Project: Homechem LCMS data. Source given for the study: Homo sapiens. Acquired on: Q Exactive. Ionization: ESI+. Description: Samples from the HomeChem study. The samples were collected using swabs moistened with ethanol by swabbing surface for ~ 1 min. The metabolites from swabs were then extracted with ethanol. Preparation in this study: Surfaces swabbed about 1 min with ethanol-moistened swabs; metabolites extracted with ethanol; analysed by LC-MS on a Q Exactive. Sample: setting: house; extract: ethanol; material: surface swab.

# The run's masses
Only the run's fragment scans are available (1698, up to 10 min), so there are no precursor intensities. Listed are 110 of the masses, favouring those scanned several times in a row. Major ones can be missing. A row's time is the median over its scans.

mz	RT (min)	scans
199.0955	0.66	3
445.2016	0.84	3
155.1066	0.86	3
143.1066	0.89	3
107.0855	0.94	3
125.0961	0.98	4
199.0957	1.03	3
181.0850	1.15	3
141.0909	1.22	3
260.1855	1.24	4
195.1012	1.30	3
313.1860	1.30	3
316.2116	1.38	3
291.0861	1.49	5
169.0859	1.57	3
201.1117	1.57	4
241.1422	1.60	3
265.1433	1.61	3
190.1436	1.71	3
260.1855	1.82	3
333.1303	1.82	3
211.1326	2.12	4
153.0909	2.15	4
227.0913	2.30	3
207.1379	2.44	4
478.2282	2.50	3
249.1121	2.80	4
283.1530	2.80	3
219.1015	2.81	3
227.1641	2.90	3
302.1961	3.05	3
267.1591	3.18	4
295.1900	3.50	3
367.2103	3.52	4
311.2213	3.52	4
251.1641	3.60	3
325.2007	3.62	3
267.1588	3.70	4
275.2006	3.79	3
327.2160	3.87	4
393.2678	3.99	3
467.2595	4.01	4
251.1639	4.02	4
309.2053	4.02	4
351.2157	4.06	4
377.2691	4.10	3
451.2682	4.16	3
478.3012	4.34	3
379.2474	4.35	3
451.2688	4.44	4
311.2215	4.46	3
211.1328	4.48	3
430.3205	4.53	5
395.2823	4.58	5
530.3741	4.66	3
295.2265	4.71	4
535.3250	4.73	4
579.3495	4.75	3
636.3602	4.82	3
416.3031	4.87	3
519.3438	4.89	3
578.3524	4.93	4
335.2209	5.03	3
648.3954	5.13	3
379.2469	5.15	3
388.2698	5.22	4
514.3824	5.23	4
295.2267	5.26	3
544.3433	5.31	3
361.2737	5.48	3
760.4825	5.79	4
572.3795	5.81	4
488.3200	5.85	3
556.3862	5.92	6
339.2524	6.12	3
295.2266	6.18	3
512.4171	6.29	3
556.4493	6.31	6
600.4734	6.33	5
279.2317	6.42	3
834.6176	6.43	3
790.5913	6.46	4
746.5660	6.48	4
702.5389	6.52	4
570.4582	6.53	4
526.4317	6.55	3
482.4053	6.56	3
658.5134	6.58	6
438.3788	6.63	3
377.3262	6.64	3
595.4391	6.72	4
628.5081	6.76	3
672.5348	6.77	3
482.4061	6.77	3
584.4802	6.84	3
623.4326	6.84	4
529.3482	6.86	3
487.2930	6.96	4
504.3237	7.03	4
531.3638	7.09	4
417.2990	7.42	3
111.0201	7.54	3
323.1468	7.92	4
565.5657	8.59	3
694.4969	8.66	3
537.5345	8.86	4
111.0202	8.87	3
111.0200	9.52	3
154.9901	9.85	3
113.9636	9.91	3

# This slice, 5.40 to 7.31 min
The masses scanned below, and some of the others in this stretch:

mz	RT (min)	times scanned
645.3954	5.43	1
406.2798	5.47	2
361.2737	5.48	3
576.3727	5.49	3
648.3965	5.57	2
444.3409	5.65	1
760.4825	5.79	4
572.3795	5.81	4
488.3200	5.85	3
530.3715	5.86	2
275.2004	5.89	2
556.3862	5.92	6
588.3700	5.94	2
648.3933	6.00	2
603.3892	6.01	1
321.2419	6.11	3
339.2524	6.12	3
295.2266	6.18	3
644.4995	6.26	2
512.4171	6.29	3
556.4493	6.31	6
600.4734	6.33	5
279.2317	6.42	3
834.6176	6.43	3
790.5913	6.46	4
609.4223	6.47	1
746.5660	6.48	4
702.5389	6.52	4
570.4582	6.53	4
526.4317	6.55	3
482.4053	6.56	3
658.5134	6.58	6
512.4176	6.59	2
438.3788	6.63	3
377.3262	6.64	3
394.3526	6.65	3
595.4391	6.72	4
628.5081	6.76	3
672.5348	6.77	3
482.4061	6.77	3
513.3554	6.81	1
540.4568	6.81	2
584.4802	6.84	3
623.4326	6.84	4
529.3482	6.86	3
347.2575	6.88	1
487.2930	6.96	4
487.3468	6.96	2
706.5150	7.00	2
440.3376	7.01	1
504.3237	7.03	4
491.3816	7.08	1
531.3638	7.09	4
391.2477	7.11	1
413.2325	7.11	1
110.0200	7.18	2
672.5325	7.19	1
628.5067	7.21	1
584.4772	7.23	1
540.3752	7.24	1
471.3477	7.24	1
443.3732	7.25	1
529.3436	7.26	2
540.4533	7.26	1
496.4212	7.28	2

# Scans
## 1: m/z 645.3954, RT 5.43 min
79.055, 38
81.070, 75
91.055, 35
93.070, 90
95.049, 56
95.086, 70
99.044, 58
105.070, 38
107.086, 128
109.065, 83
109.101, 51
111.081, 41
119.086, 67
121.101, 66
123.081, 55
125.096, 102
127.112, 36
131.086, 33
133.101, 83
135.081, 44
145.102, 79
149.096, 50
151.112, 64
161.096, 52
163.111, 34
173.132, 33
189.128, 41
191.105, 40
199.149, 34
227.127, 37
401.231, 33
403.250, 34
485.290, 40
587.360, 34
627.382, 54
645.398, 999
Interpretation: Tentative composition C32H57N2O11+. This ion alone may not settle the call. Confidence 0.75.
Assigned peaks:
79.055 = C6H7+
81.070 = C6H9+
91.055 = C7H7+
93.070 = C7H9+
95.049 = C6H7O+
95.086 = C7H11+
99.044 = C5H7O2+
105.070 = C8H9+
107.086 = C8H11+
109.065 = C7H9O+
109.101 = C8H13+
111.081 = C7H11O+
119.086 = C9H11+
127.112 = C8H15O+
131.086 = C10H11+
145.102 = C11H13+
149.096 = C10H13O+
151.112 = C10H15O+
161.096 = C11H13O+
163.111 = C11H15O+
173.132 = C13H17+
189.128 = C13H17O+
199.149 = C15H19+
227.127 = C12H19O4+
485.290 = C29H41O6+
645.398 = C32H57N2O11+ precursor

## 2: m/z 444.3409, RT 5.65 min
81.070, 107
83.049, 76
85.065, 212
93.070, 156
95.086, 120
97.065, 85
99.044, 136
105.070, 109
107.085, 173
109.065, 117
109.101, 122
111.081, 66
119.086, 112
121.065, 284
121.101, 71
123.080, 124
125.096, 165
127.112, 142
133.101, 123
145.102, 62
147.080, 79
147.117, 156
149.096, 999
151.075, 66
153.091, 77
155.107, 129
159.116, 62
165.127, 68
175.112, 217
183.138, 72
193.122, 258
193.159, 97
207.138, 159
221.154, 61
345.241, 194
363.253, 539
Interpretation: Small ions: 165.127 C11H17O+, 159.116 C12H15+, 155.107 C9H15O2+, 149.096 C10H13O+, 147.117 C11H15+, 145.102 C11H13+, 127.112 C8H15O+, 121.065 C8H9O+, 119.086 C9H11+, 111.081 C7H11O+, 109.101 C8H13+, 109.065 C7H9O+, 107.085 C8H11+, 105.070 C8H9+, 99.044 C5H7O2+, 97.065 C6H9O+, 95.086 C7H11+, 93.070 C7H9+, 85.065 C5H9O+, 83.049 C5H7O+, 81.070 C6H9+.

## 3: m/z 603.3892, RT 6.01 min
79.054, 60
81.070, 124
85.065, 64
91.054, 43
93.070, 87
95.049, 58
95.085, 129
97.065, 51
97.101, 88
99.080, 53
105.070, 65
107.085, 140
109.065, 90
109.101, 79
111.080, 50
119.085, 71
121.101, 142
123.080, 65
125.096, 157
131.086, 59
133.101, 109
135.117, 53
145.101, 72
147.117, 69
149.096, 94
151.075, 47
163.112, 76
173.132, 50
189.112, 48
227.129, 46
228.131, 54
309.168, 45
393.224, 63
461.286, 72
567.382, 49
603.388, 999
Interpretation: Composition C35H55O8+; not identified further. Confidence 0.95.
Assigned peaks:
79.054 = C6H7+
81.070 = C6H9+
85.065 = C5H9O+
91.054 = C7H7+
93.070 = C7H9+
95.049 = C6H7O+
95.085 = C7H11+
97.065 = C6H9O+
97.101 = C7H13+
99.080 = C6H11O+
105.070 = C8H9+
107.085 = C8H11+
109.065 = C7H9O+
109.101 = C8H13+
111.080 = C7H11O+
119.085 = C9H11+
131.086 = C10H11+
135.117 = C10H15+
145.101 = C11H13+
147.117 = C11H15+
149.096 = C10H13O+
151.075 = C9H11O2+
163.112 = C11H15O+
173.132 = C13H17+
189.112 = C9H17O4+
227.129 = C12H19O4+
603.388 = C35H55O8+ precursor

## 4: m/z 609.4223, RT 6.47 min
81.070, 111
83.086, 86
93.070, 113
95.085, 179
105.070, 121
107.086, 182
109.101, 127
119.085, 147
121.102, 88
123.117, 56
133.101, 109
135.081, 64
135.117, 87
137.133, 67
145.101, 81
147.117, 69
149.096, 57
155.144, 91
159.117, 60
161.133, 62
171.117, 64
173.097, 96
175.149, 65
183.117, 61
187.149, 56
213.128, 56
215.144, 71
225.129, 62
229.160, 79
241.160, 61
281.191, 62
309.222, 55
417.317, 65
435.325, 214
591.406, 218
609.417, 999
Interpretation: Small ions: 171.117 C13H15+, 161.133 C12H17+, 159.117 C12H15+, 155.144 C10H19O+, 149.096 C10H13O+, 147.117 C11H15+, 145.101 C11H13+, 135.117 C10H15+, 123.117 C9H15+, 119.085 C9H11+, 109.101 C8H13+, 107.086 C8H11+, 105.070 C8H9+, 95.085 C7H11+, 93.070 C7H9+, 83.086 C6H11+, 81.070 C6H9+.

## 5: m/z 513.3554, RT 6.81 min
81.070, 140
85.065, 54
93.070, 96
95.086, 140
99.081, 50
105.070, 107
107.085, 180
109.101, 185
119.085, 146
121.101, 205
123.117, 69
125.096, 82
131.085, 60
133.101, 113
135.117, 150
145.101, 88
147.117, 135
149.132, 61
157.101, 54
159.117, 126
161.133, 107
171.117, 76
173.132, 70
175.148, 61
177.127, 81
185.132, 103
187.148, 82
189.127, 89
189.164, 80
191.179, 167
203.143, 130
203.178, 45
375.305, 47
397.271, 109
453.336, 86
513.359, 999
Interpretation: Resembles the [M+H-H2O]+ spectrum of 3-O-acetyl-11-hydroxy-beta-boswellic acid (CC(=O)OC1CCC2(C)C(CCC3(C)C2C(O)C=C2C4C(C)C(C)CCC4(C)CCC23C)C1(C)C(=O)O, m/z 497.3625); the precursor differs by +O. That gives C32H49O5+. The formula is firmer than the structure.
Assigned peaks:
81.070 = C6H9+
85.065 = C5H9O+
93.070 = C7H9+
95.086 = C7H11+
105.070 = C8H9+
107.085 = C8H11+
109.101 = C8H13+
119.085 = C9H11+
123.117 = C9H15+
131.085 = C10H11+
135.117 = C10H15+
145.101 = C11H13+
147.117 = C11H15+
149.132 = C11H17+
157.101 = C12H13+
159.117 = C12H15+
161.133 = C12H17+
171.117 = C13H15+
173.132 = C13H17+
175.148 = C13H19+
177.127 = C12H17O+
185.132 = C14H17+
187.148 = C14H19+
189.127 = C13H17O+
189.164 = C14H21+
191.179 = C14H23+
203.143 = C14H19O+
453.336 = C30H45O3+ (C2H4O2 lost)
513.359 = C32H49O5+ precursor

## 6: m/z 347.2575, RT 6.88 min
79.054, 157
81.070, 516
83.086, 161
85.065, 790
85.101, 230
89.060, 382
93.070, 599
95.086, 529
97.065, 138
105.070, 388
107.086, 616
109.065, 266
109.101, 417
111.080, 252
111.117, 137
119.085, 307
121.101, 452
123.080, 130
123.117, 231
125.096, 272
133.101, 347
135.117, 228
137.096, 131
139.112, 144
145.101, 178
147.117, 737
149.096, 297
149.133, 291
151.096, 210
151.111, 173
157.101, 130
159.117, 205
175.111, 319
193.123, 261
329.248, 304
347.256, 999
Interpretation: Composition C22H35O3+; not identified further. Confidence 0.99.
Assigned peaks:
79.054 = C6H7+
81.070 = C6H9+
83.086 = C6H11+
85.065 = C5H9O+
85.101 = C6H13+
93.070 = C7H9+
95.086 = C7H11+
97.065 = C6H9O+
105.070 = C8H9+
107.086 = C8H11+
109.065 = C7H9O+
109.101 = C8H13+
111.080 = C7H11O+
111.117 = C8H15+
119.085 = C9H11+
123.117 = C9H15+
135.117 = C10H15+
137.096 = C9H13O+
139.112 = C9H15O+
145.101 = C11H13+
147.117 = C11H15+
149.096 = C10H13O+
149.133 = C11H17+
151.111 = C10H15O+
157.101 = C12H13+
159.117 = C12H15+
175.111 = C12H15O+
193.123 = C12H17O2+
329.248 = C22H33O2+ (H2O lost)
347.256 = C22H35O3+ precursor

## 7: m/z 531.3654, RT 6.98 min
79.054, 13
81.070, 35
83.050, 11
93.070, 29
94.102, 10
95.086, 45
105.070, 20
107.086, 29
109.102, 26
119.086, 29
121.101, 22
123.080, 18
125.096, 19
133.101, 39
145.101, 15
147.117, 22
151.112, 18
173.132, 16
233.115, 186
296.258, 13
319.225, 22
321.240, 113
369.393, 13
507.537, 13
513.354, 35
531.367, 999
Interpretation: Composition C30H52NaO6+; not identified further. This scan alone may not settle the call. Confidence 0.91.
Assigned peaks:
79.054 = C6H7+
81.070 = C6H9+
83.050 = C5H7O+
93.070 = C7H9+
95.086 = C7H11+
105.070 = C8H9+
107.086 = C8H11+
109.102 = C8H13+
119.086 = C9H11+
145.101 = C11H13+
147.117 = C11H15+
151.112 = C10H15O+
173.132 = C13H17+
233.115 = C12H18NaO3+
321.240 = C18H34NaO3+
513.354 = C30H50NaO5+ (H2O lost)
531.367 = C30H52NaO6+ precursor

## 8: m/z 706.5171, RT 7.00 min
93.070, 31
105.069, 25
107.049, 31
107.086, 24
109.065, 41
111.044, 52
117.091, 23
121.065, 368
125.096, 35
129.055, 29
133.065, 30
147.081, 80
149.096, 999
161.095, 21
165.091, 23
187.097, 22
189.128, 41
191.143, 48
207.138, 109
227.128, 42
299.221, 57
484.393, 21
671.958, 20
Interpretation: Formula candidates: C41H73NO6P+ 0.65. If C41H73NO6P+: assigned product ions: 207.138 C13H19O2+, 191.143 C13H19O+, 189.128 C13H17O+, 149.096 C10H13O+, 147.081 C10H11O+, 121.065 C8H9O+, 111.044 C6H7O2+, 109.065 C7H9O+.

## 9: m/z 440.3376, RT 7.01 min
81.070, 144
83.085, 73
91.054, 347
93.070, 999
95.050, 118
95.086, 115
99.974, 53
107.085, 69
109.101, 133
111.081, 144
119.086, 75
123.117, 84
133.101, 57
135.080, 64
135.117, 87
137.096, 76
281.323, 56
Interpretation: Tentative composition C25H46NO5+. Confidence 0.81.
Assigned peaks:
81.070 = C6H9+
83.085 = C6H11+
91.054 = C7H7+
93.070 = C7H9+
95.050 = C6H7O+
95.086 = C7H11+
107.085 = C8H11+
109.101 = C8H13+
111.081 = C7H11O+
119.086 = C9H11+
123.117 = C9H15+
135.117 = C10H15+
137.096 = C9H13O+

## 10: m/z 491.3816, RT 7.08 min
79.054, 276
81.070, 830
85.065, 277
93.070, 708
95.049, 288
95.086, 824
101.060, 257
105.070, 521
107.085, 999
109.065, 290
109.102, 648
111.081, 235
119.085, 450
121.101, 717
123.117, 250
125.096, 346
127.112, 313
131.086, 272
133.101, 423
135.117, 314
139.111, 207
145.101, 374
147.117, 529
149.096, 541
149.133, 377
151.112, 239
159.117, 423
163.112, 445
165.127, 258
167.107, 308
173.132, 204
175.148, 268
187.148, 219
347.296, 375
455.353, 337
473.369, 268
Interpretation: Formula candidates: C27H52N2NaO4+ 0.11. Small ions: 173.132 C13H17+, 167.107 C10H15O2+, 165.127 C11H17O+, 163.112 C11H15O+, 159.117 C12H15+, 149.133 C11H17+, 149.096 C10H13O+, 147.117 C11H15+, 145.101 C11H13+, 139.111 C9H15O+, 135.117 C10H15+, 131.086 C10H11+, 127.112 C8H15O+, 123.117 C9H15+, 119.085 C9H11+, 111.081 C7H11O+, 109.102 C8H13+, 109.065 C7H9O+, 107.085 C8H11+, 105.070 C8H9+, 101.060 C5H9O2+, 95.086 C7H11+, 95.049 C6H7O+, 93.070 C7H9+, 85.065 C5H9O+, 81.070 C6H9+, 79.054 C6H7+.

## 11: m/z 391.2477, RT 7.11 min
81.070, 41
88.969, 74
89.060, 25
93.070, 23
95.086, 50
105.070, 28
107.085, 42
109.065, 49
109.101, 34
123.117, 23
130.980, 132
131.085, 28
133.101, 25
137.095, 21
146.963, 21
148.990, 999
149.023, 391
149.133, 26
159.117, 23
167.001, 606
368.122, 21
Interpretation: Tentative composition C23H35O5+. The call may need more than this one scan. Some main peaks are unassigned, so the spectrum may be mixed.

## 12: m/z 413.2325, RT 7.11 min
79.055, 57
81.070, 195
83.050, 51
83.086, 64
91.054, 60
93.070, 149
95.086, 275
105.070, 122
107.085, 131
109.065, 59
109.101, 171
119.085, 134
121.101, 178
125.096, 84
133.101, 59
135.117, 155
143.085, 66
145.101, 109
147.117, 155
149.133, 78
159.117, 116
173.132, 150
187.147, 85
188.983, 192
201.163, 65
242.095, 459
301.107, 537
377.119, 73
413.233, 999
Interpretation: Tentative composition C20H38NaO5S+. This scan alone may not settle the call. Confidence 0.72.
Assigned peaks:
79.055 = C6H7+
81.070 = C6H9+
83.050 = C5H7O+
83.086 = C6H11+
91.054 = C7H7+
93.070 = C7H9+
95.086 = C7H11+
105.070 = C8H9+
107.085 = C8H11+
109.065 = C7H9O+
109.101 = C8H13+
119.085 = C9H11+
135.117 = C10H15+
143.085 = C11H11+
145.101 = C11H13+
147.117 = C11H15+
149.133 = C11H17+
159.117 = C12H15+
173.132 = C13H17+
187.147 = C14H19+
188.983 = C4H6NaO5S+
201.163 = C15H21+
301.107 = C12H22NaO5S+
413.233 = C20H38NaO5S+ precursor

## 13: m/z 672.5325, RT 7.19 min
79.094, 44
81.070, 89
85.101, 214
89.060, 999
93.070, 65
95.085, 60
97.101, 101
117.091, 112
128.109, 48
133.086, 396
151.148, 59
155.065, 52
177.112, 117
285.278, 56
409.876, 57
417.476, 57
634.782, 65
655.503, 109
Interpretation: Small ions: 151.148 C11H19+, 117.091 C6H13O2+, 97.101 C7H13+, 95.085 C7H11+, 93.070 C7H9+, 89.060 C4H9O2+, 85.101 C6H13+, 81.070 C6H9+. Often a marker: 89.060 (polyethylene glycol unit); isomers are possible.

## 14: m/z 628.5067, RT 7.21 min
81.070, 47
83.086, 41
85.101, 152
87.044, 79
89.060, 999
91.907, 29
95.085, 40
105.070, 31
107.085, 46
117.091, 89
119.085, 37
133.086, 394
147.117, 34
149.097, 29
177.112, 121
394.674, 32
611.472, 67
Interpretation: Small ions: 117.091 C6H13O2+, 89.060 C4H9O2+, 87.044 C4H7O2+, 85.101 C6H13+. Often a marker: 89.060 (polyethylene glycol unit); isomers are possible.

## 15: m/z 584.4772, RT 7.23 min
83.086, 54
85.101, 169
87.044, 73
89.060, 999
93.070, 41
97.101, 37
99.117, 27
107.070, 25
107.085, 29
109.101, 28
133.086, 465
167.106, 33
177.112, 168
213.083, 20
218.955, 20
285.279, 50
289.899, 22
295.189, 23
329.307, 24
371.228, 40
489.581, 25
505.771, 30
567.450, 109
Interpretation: Neutral losses: NH3 to 567.450. Small ions: 89.060 C4H9O2+, 87.044 C4H7O2+, 85.101 C6H13+, 83.086 C6H11+. Often a marker: 89.060 (polyethylene glycol unit); isomers are possible.

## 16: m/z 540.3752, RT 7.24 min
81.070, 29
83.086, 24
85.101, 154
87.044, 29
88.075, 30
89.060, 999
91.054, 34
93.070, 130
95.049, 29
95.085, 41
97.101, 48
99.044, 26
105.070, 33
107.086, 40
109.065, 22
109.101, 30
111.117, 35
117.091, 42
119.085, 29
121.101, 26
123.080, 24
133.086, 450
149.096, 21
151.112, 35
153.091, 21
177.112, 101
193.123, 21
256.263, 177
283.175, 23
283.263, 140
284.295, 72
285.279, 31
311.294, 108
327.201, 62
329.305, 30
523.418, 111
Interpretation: Formula candidates: C26H54NO10+ 0.25. Small ions: 93.070 C7H9+, 89.060 C4H9O2+, 85.101 C6H13+. Often a marker: 89.060 (polyethylene glycol unit); isomers are possible.

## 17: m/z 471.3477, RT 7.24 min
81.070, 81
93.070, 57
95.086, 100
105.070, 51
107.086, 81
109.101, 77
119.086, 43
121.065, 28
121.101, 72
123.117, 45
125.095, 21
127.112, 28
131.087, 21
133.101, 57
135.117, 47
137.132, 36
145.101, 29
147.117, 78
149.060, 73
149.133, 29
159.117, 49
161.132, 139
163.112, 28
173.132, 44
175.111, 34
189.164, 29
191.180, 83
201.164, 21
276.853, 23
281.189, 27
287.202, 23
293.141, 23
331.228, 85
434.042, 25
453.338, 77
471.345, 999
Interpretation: [M+H]+ of C30H46O4; best candidate, uncertain: enoxolone, CC1(C(=O)O)CCC2(C)CCC3(C)C(=CC(=O)C4C5(C)CCC(O)C(C)(C)C5CCC43C)C2C1. Confidence 0.69. Class: Prenol lipids.
Chance of each structure for C30H46O4 [M+H]+:
enoxolone, CC1(C(=O)O)CCC2(C)CCC3(C)C(=CC(=O)C4C5(C)CCC(O)C(C)(C)C5CCC43C)C2C1, p=0.69
Obtusilin, CC1CCC2(C(=O)O)CCC3(C)C(=CC(=O)C4C5(C)CCC(O)C(C)(C)C5CCC43C)C2C1C, p=0.06
COC(=O)C1CCC2(C)CCC3(C)C(=CC(=O)C4C5(C)CCC(O)C(C)(C)C5CCC43C)C2C1, p=0.05
other, p=0.20
Assigned peaks:
81.070 = C6H9+
93.070 = C7H9+
95.086 = C7H11+
105.070 = C8H9+
107.086 = C8H11+
109.101 = C8H13+
119.086 = C9H11+
121.065 = C8H9O+
123.117 = C9H15+
127.112 = C8H15O+
135.117 = C10H15+
137.132 = C10H17+
145.101 = C11H13+
147.117 = C11H15+
149.060 = C9H9O2+
149.133 = C11H17+
159.117 = C12H15+
161.132 = C12H17+
163.112 = C11H15O+
173.132 = C13H17+
175.111 = C12H15O+
189.164 = C14H21+
191.180 = C14H23+
201.164 = C15H21+
281.189 = C20H25O+
453.338 = C30H45O3+ (H2O lost)
471.345 = C30H47O4+ precursor

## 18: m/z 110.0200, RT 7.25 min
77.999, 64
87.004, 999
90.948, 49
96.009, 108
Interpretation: Likely inorganic or metal-containing ion. Confidence 0.92.

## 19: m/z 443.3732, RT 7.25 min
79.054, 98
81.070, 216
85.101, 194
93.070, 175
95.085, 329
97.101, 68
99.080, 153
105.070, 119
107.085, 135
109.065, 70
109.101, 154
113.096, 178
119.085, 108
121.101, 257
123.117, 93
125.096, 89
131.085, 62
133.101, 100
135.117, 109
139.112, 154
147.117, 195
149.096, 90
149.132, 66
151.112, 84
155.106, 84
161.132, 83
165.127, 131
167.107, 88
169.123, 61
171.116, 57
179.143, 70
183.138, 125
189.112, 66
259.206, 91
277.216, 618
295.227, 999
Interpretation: Formula candidates: C26H51O5+ 0.66. Top candidate: [M+H]+ of C26H50O5. If C26H51O5+: assigned product ions: 189.112 C9H17O4+, 183.138 C11H19O2+, 179.143 C12H19O+, 171.116 C13H15+, 169.123 C10H17O2+, 167.107 C10H15O2+, 165.127 C11H17O+, 161.132 C12H17+, 155.106 C9H15O2+, 151.112 C10H15O+, 149.132 C11H17+, 149.096 C10H13O+, 147.117 C11H15+, 139.112 C9H15O+, 135.117 C10H15+, 131.085 C10H11+, 123.117 C9H15+, 119.085 C9H11+, 113.096 C7H13O+, 109.101 C8H13+, 109.065 C7H9O+, 107.085 C8H11+, 105.070 C8H9+, 99.080 C6H11O+, 97.101 C7H13+, 95.085 C7H11+, 93.070 C7H9+, 85.101 C6H13+, 81.070 C6H9+, 79.054 C6H7+.

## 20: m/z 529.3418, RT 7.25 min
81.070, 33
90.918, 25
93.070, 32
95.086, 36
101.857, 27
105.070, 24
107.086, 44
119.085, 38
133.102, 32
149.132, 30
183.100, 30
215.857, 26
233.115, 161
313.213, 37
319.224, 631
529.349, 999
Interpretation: Small ions: 119.085 C9H11+, 107.086 C8H11+, 95.086 C7H11+, 93.070 C7H9+, 81.070 C6H9+.

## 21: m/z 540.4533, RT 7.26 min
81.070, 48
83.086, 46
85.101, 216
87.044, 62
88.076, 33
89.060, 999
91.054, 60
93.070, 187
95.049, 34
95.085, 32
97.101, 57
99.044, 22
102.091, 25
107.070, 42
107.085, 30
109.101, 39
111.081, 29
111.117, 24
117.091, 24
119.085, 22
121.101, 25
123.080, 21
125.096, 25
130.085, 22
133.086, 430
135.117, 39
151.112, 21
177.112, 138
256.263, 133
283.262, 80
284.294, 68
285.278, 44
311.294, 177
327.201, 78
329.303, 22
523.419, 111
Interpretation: Small ions: 97.101 C7H13+, 93.070 C7H9+, 91.054 C7H7+, 89.060 C4H9O2+, 87.044 C4H7O2+, 85.101 C6H13+. Often a marker: 89.060 (polyethylene glycol unit); isomers are possible.

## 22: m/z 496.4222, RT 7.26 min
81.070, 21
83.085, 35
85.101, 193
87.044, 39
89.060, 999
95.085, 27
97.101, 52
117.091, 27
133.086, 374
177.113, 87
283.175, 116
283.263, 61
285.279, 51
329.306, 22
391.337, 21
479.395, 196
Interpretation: Ion C26H58NO7+, likely [M+NH4]+ of C26H54O7; structure open. This scan alone may not settle the call. Confidence 0.75.
Chance of each structure for C26H54O7 [M+NH4]+:
3,6,9,12,15,18-Hexaoxadotriacontan-1-ol, CCCCCCCCCCCCCCOCCOCCOCCOCCOCCOCCO, p=0.25
CCCCCCCCCCCCC(C)OCCOCCOCCOCCOCCOCCO (in silico), p=0.05
other, p=0.70
Assigned peaks:
85.101 = C6H13+
97.101 = C7H13+
283.175 = C12H27O7+
479.395 = C26H55O7+ (NH3 lost)

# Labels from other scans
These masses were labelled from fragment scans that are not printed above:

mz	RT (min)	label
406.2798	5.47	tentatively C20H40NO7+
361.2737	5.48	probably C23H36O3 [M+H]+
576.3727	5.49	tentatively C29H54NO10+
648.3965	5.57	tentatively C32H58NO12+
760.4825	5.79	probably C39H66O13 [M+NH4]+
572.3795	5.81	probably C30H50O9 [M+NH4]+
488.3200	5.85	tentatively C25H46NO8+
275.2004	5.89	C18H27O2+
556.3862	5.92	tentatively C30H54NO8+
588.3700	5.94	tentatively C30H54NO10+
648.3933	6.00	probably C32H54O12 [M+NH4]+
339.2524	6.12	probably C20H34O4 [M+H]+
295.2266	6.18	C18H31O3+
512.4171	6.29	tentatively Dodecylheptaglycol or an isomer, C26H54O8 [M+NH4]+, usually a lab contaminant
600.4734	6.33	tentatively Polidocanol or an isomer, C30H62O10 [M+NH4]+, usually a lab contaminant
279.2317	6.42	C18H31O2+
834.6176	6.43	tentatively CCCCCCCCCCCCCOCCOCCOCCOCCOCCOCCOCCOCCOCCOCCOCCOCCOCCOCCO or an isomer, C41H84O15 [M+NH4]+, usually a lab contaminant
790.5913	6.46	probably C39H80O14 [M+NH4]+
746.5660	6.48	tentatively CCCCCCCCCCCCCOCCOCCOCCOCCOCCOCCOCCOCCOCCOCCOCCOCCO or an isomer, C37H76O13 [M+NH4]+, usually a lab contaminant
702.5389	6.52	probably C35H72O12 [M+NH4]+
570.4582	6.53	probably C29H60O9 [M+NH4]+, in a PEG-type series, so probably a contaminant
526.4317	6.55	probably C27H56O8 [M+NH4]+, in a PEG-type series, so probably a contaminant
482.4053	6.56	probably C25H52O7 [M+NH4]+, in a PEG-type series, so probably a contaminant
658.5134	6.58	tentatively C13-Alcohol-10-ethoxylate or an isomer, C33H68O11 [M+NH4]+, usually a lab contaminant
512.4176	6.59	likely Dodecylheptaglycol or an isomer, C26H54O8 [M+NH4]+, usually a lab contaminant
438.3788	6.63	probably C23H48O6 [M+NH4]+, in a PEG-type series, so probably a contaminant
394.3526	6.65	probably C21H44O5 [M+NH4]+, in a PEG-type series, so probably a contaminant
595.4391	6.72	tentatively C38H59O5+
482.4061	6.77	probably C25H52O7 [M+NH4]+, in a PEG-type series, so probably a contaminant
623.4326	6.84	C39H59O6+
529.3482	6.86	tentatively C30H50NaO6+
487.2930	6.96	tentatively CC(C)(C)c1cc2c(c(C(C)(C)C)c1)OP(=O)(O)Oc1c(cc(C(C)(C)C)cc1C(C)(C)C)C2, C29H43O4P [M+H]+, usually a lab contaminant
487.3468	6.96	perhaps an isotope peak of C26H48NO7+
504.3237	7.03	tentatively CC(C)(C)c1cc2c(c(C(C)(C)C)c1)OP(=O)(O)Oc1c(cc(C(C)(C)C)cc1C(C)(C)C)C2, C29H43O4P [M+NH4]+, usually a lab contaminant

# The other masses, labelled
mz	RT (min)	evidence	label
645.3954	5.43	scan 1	tentatively C32H57N2O11+
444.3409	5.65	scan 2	unknown
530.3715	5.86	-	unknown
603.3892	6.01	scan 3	C35H55O8+
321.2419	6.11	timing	probably [M+H-H2O]+ of the molecule that gives 339.2524 (C20H34O4)
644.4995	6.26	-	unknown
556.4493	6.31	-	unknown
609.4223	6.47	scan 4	unknown
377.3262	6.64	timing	probably [M+H]+ of the molecule that gives 394.3526 (C21H44O5), in a PEG-type series, so probably a contaminant
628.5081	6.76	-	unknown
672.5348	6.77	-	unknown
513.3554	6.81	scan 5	C32H49O5+
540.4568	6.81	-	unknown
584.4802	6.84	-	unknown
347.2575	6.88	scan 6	C22H35O3+
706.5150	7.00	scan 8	unknown
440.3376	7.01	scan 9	tentatively C25H46NO5+
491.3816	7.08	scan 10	unknown
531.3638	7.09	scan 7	probably C30H52NaO6+
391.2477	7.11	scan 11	tentatively C23H35O5+ (the spectrum may be mixed)
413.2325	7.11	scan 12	tentatively C20H38NaO5S+
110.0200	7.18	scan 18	probably an inorganic or metal-containing ion
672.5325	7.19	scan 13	unknown
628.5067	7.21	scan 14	unknown
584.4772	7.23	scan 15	unknown
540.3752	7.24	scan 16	unknown
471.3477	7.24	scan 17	tentatively enoxolone, C30H46O4 [M+H]+
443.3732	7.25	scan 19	unknown
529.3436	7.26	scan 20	unknown
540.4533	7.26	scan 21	unknown
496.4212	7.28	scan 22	probably C26H54O7 [M+NH4]+

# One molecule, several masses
- At 6.12 min, 2 masses probably come from one molecule, C20H34O4: 339.2524 [M+H]+ and 321.2419 [M+H-H2O]+.
- At 6.65 min, 2 masses probably come from one molecule, C21H44O5, in a PEG-type series, so probably a contaminant: 394.3526 [M+NH4]+ and 377.3262 [M+H]+.